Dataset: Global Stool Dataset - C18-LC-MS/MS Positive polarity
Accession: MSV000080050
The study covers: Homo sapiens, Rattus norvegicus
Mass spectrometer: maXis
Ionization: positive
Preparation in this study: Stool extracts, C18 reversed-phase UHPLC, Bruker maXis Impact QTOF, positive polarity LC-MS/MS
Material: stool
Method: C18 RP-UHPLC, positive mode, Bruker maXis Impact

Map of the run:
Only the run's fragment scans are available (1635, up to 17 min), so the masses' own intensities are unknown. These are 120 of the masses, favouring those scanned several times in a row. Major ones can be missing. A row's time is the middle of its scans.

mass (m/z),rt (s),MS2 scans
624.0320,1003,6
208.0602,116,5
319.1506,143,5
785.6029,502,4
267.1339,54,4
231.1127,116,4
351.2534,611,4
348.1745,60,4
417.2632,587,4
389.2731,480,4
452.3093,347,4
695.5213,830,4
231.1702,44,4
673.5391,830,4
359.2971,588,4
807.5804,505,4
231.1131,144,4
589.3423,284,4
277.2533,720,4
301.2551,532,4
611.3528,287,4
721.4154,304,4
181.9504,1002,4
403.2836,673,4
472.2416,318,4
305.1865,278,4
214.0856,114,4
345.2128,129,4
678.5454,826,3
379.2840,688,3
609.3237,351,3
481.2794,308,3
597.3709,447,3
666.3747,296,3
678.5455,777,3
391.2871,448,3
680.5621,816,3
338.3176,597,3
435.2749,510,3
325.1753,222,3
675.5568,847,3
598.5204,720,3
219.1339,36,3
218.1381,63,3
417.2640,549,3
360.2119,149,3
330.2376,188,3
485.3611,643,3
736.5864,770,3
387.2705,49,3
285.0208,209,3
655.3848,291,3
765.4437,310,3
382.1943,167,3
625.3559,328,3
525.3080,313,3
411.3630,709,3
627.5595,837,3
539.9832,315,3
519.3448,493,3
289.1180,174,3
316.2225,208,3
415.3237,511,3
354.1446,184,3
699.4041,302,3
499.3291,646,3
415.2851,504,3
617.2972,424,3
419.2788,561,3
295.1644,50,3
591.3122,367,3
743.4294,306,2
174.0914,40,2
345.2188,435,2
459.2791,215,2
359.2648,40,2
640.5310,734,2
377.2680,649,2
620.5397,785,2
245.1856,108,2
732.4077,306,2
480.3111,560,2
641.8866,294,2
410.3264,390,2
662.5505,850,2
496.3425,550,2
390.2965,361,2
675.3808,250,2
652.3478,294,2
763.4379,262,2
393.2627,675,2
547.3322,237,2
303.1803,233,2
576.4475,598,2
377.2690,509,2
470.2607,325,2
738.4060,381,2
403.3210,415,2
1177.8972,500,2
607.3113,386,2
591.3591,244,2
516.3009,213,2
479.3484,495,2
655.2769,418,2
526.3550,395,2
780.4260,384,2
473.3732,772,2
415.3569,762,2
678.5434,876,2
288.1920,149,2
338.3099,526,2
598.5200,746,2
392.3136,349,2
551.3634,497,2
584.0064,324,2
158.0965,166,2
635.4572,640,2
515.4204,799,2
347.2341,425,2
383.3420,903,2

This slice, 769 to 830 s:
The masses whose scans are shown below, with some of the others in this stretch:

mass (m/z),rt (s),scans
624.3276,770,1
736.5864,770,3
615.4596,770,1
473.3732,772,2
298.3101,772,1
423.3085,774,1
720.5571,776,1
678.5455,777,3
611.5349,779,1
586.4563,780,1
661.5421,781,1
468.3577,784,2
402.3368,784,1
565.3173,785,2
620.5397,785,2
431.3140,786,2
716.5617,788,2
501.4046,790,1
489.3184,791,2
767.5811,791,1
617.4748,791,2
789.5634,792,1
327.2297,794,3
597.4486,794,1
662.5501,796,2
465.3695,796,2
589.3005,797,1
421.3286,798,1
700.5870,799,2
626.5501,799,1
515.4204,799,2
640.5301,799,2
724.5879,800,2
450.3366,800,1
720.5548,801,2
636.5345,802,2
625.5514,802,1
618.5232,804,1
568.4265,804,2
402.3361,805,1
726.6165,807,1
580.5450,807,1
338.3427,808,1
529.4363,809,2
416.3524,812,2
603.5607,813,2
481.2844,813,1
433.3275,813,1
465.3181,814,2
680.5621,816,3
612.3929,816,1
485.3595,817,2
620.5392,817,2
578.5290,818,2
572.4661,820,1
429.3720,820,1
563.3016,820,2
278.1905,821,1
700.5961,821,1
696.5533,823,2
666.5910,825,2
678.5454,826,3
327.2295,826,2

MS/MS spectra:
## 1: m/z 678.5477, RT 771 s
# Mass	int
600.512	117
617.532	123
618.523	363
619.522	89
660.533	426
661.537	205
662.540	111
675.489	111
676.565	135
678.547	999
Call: Precursor loses H2O to 660.533, C2H4O2 to 618.523. Formula: undetermined. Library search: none.

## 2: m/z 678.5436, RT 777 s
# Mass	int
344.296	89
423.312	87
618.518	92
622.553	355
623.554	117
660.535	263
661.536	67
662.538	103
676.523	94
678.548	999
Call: Precursor loses H2O to 660.535, C2H4O2 to 618.518. Formula: undetermined. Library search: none.

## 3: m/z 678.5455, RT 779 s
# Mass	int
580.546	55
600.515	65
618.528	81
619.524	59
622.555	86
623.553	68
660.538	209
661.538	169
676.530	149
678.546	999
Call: Precursor loses H2O to 660.538, C2H4O2 to 618.528. Formula: undetermined. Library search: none.

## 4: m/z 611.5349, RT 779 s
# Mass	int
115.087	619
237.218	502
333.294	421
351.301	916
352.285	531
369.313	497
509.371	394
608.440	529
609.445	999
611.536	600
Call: Tentative composition C36H71N2O5+. This scan alone may not settle the call.

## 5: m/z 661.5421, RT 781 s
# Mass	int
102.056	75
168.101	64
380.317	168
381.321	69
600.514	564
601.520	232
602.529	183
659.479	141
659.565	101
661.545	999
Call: Precursor loses C2H4O2 to 601.520. By mass alone: 102.056 C4H8NO2+. Formula: undetermined. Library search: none.

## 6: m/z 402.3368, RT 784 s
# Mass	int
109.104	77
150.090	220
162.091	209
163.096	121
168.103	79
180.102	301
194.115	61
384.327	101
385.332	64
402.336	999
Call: Precursor loses H2O to 384.327. Tentative composition C26H44NO2+. This scan alone may not settle the call.

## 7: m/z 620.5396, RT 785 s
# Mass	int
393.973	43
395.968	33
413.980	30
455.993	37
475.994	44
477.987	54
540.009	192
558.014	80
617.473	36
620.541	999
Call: Likely inorganic or metal-containing ion.

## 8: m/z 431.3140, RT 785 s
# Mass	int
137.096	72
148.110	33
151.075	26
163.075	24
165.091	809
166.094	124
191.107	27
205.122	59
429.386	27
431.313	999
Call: Ranked ion formulas (unconfirmed): C22H43N2O6+, score 0.19. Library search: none.

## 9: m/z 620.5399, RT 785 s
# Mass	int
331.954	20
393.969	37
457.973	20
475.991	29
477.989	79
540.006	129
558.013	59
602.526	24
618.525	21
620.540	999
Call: Likely inorganic or metal-containing ion.

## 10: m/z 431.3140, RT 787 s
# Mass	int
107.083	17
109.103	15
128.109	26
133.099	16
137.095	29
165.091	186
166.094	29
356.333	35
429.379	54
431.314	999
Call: By mass alone: 128.109 C7H14NO+, 109.103 C8H13+. Formula: undetermined. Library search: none.

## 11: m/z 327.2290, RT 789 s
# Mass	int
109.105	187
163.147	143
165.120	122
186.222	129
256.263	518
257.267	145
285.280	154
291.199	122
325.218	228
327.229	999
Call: Formula: undetermined. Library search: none.

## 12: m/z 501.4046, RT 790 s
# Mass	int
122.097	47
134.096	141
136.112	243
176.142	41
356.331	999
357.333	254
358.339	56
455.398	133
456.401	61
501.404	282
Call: Precursor loses CH2O2 to 455.398. Ranked ion formulas (unconfirmed): C26H53N4O5+, score 0.28. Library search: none.

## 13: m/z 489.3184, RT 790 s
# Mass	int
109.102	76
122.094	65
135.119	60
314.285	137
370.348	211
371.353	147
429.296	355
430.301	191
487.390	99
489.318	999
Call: Precursor loses C2H4O2 to 429.296. By mass alone: 135.119 C10H15+, 109.102 C8H13+. Ranked ion formulas (unconfirmed): C28H45N2O3S+, score 0.08. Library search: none.

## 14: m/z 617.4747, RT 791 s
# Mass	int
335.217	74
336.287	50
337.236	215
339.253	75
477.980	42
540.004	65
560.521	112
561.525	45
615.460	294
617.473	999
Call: Tentative composition C36H66NaO6+. This scan alone may not settle the call.

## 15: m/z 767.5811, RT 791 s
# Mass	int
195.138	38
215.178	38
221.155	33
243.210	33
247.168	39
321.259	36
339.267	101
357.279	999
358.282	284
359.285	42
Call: Fragments: 357.279 C24H37O2+, 339.267 C24H35O+. Ion C48H79O7+, likely [M+H]+ of C48H78O7; structure open. Class: Steroids and steroid derivatives.
Candidates for C48H78O7 [M+H]+, with the chance of each:
- 0.12 CC(CCC(=O)OC1CCC2(C)C(C1)CC(O)C1C2CCC2(C)C(C(C)CCC(=O)O)CCC12)C1CCC2C3C(O)CC4CC(O)CCC4(C)C3CCC12C
- 0.08 CC(CCC(=O)OC1CCC2(C)C(CCC3C2CC(O)C2(C)C(C(C)CCC(=O)O)CCC32)C1)C1CCC2C3CCC4CC(O)CCC4(C)C3CC(O)C12C
- 0.03 CC(CCC(=O)O)C1CCC2C3C(O)CC4CC(OC(=O)CCC(C)C5CCC6C7CCC8CC(O)CCC8(C)C7CC(O)C56C)CCC4(C)C3CCC12C
- 0.03 CC(CCC(=O)OC1CCC2(C)C(C1)CC(O)C1C2CCC2(C)C(C(C)CCC(=O)O)CCC12)C1CCC2C3CC(O)C4CC(O)CCC4(C)C3CCC12C
- 0.03 CC(CCC(=O)OC1CC2CC(O)CCC2(C)C2CCC3(C)C(C(C)CCC(=O)O)CCC3C12)C1CCC2C3C(O)CC4CC(O)CCC4(C)C3CCC12C
- 0.71 other

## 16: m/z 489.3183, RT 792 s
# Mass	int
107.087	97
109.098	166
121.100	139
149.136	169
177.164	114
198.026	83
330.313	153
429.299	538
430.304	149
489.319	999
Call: Precursor loses C2H4O2 to 429.299. By mass alone: 107.087 C8H11+. Formula: undetermined. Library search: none.

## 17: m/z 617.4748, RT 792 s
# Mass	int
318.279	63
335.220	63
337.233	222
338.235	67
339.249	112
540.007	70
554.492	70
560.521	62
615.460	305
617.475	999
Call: Tentative composition C36H66NaO6+. This scan alone may not settle the call.

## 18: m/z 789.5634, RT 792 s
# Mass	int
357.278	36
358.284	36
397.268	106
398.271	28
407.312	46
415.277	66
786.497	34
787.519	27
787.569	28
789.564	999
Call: Comes out with scan 15, and the two masses fit one molecule, C48H78O7, as [M+H]+ there and [M+Na]+ here. The ion is then C48H78NaO7+.

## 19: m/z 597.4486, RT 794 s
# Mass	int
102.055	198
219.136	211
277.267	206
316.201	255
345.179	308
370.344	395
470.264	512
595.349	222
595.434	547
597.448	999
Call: By mass alone: 102.055 C4H8NO2+. Formula: undetermined. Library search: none.

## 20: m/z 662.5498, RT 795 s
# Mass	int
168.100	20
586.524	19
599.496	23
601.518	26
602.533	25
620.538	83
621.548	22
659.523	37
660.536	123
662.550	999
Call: Precursor loses C2H2O to 620.538, C2H4O2 to 602.533. Formula: undetermined. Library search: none.

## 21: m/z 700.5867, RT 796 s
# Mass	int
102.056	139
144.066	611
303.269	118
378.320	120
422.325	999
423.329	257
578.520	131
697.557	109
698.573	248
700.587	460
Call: By mass alone: 102.056 C4H8NO2+. Ranked ion formulas (unconfirmed): C39H78N3O7+, score 0.08. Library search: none.

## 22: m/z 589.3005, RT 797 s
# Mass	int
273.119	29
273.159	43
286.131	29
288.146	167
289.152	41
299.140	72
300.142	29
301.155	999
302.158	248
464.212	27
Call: Assigned ions: 299.140 C17H19N2O3+, 288.146 C13H22NO6+. Ion C33H41N4O6+, likely [M+H]+ of C33H40N4O6; structure open.
Candidates for C33H40N4O6 [M+H]+, with the chance of each:
- 0.25 CCC1=C(C)C(=Cc2[nH]c(Cc3[nH]c(C=C4NC(=O)C(CC)=C4C)c(C)c3CCC(=O)O)c(CCC(=O)O)c2C)NC1=O
- 0.20 CCC1=C(C)C(=Cc2[nH]c(Cc3[nH]c(C=C4NC(=O)C(C)=C4CC)c(C)c3CCC(=O)O)c(CCC(=O)O)c2C)NC1=O
- 0.06 CCC1=C(C)C(=O)N=C1Cc1[nH]c(Cc2[nH]c(CC3=NC(=O)C(C)=C3CC)c(C)c2CCC(=O)O)c(CCC(=O)O)c1C
- 0.04 CCC1=C(C)C(=O)NC1=Cc1[nH]c(Cc2[nH]c(CC3=NC(=O)C(C)=C3CC)c(CCC(=O)O)c2C)c(C)c1CCC(=O)O
- 0.45 other

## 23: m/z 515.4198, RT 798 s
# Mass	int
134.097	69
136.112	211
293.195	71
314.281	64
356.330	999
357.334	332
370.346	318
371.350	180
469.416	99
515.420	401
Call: Ranked ion formulas (unconfirmed): C27H55N4O5+, score 0.21; C32H55N2O3+, score 0.18. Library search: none.

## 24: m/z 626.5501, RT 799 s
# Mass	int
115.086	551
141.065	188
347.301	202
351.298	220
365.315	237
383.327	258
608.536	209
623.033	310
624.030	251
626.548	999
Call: Precursor loses H2O to 608.536. Tentative composition C37H73N2O5+. What was isolated is the M+1 isotope of that ion.

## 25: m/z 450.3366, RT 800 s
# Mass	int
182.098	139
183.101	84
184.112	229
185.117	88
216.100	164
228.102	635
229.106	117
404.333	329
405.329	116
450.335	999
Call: Precursor loses CH2O2 to 404.333. Ranked ion formulas (unconfirmed): C25H44N3O4+, score 0.39. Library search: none.

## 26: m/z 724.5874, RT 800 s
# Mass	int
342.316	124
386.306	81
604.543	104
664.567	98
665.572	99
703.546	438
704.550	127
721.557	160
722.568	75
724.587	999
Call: Precursor loses C2H4O2 to 664.567. Formula: undetermined. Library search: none.

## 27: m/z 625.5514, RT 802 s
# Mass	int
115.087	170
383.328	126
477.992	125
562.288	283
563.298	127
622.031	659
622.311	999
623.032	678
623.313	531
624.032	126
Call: Tentative composition C37H73N2O5+. This scan alone may not settle the call. Some main peaks are unassigned, so the spectrum may be mixed.

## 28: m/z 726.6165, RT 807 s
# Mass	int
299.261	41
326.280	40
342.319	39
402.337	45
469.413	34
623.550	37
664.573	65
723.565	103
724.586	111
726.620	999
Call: Formula: undetermined. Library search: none.

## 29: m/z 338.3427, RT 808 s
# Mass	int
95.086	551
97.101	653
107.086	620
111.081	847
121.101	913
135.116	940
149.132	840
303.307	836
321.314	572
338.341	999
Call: Fragment formulas: 135.116 C10H15+, 121.101 C9H13+. C22H43NO, [M+H]+: FA 22:1 amide or an isomer (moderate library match).

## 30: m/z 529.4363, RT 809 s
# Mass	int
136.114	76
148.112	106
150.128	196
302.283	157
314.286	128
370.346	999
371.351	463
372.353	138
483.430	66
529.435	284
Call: By mass alone: 136.114 C9H14N+. Ranked ion formulas (unconfirmed): C28H57N4O5+, score 0.18. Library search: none.

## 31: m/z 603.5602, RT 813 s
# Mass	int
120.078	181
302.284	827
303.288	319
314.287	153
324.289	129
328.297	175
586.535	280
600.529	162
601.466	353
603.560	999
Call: Possibly a dimer of the ion at 302.284. Precursor loses NH3 to 586.535. Formula: undetermined. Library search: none.

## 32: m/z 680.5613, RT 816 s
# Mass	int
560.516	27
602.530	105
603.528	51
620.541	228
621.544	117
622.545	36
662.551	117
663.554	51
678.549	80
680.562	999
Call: Precursor loses H2O to 662.551, C2H4O2 to 620.541. Formula: undetermined. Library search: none.

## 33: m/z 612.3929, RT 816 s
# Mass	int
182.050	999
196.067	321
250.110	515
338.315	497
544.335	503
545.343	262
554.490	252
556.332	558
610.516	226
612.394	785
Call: Precursor loses C4H8 to 556.332. Formula: undetermined. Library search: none.

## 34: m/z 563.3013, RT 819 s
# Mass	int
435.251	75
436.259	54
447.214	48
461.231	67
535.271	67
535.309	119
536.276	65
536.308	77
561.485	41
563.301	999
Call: Precursor loses CO to 535.309, C2H4 to 535.271. Formula: undetermined. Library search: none.

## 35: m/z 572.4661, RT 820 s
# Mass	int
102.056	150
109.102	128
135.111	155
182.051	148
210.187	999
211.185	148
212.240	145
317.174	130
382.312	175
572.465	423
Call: By mass alone: 102.056 C4H8NO2+. Formula: undetermined. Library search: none.

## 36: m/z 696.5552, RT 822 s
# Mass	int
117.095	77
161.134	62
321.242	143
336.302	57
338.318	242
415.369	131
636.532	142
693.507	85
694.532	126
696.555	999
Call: Precursor loses C2H4O2 to 636.532. Tentative composition C44H74NO5+. This ion alone may not settle the call.

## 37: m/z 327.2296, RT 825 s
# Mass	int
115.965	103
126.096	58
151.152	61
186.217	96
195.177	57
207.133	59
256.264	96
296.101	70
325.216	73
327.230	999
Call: Tentative composition C20H32NaO2+. This ion alone may not settle the call.

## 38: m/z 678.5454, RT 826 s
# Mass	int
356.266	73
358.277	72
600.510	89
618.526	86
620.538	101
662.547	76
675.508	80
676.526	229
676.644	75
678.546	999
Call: Precursor loses C2H4O2 to 618.526. Formula: undetermined. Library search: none.

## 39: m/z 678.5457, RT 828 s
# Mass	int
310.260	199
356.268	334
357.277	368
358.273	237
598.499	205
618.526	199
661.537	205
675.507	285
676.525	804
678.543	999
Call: Precursor loses C2H4O2 to 618.526. Formula: undetermined. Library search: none.

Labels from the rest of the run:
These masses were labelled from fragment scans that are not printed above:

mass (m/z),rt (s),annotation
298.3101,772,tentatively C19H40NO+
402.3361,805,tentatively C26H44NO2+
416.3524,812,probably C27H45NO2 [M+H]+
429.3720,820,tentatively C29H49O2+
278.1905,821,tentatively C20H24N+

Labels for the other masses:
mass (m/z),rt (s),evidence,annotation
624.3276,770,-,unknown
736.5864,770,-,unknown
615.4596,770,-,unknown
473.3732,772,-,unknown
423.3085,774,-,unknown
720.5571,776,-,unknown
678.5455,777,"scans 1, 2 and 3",unknown
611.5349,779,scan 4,tentatively C36H71N2O5+
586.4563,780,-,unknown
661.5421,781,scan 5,unknown
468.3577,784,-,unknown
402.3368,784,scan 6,tentatively C26H44NO2+
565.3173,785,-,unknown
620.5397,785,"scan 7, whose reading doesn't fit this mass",unknown
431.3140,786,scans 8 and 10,unknown
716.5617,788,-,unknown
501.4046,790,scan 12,unknown
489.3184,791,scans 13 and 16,unknown
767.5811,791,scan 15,probably C48H78O7 [M+H]+
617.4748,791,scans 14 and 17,tentatively C36H66NaO6+
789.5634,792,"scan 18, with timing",probably [M+Na]+ of the molecule that gives 767.5811 (C48H78O7)
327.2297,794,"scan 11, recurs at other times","unknown (perhaps background, or a peak's tail)"
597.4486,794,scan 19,unknown
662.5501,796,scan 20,unknown
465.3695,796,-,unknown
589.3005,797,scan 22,probably C33H40N4O6 [M+H]+
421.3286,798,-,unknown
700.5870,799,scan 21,unknown
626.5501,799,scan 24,perhaps an isotope peak of C37H73N2O5+
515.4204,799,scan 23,unknown
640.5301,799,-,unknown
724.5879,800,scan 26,unknown
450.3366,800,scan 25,unknown
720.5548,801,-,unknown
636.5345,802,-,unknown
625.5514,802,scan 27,tentatively C37H73N2O5+ (the spectrum may be mixed)
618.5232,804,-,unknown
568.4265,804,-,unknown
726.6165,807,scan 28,unknown
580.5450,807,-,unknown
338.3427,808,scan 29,"tentatively FA 22:1 amide or an isomer, C22H43NO [M+H]+, usually a lab contaminant"
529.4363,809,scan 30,unknown
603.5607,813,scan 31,unknown
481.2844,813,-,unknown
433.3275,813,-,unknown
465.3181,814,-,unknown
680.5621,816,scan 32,unknown
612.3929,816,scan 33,unknown
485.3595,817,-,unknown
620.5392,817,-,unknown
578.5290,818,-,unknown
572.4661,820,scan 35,unknown
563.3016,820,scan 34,unknown
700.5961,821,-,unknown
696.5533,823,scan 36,tentatively C44H74NO5+
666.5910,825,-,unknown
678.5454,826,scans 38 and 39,unknown
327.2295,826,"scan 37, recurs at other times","tentatively C20H32NaO2+ (perhaps background, or a peak's tail)"

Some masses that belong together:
- At 791 s, 2 masses probably come from one molecule, C48H78O7: 767.5811 [M+H]+ and 789.5634 [M+Na]+.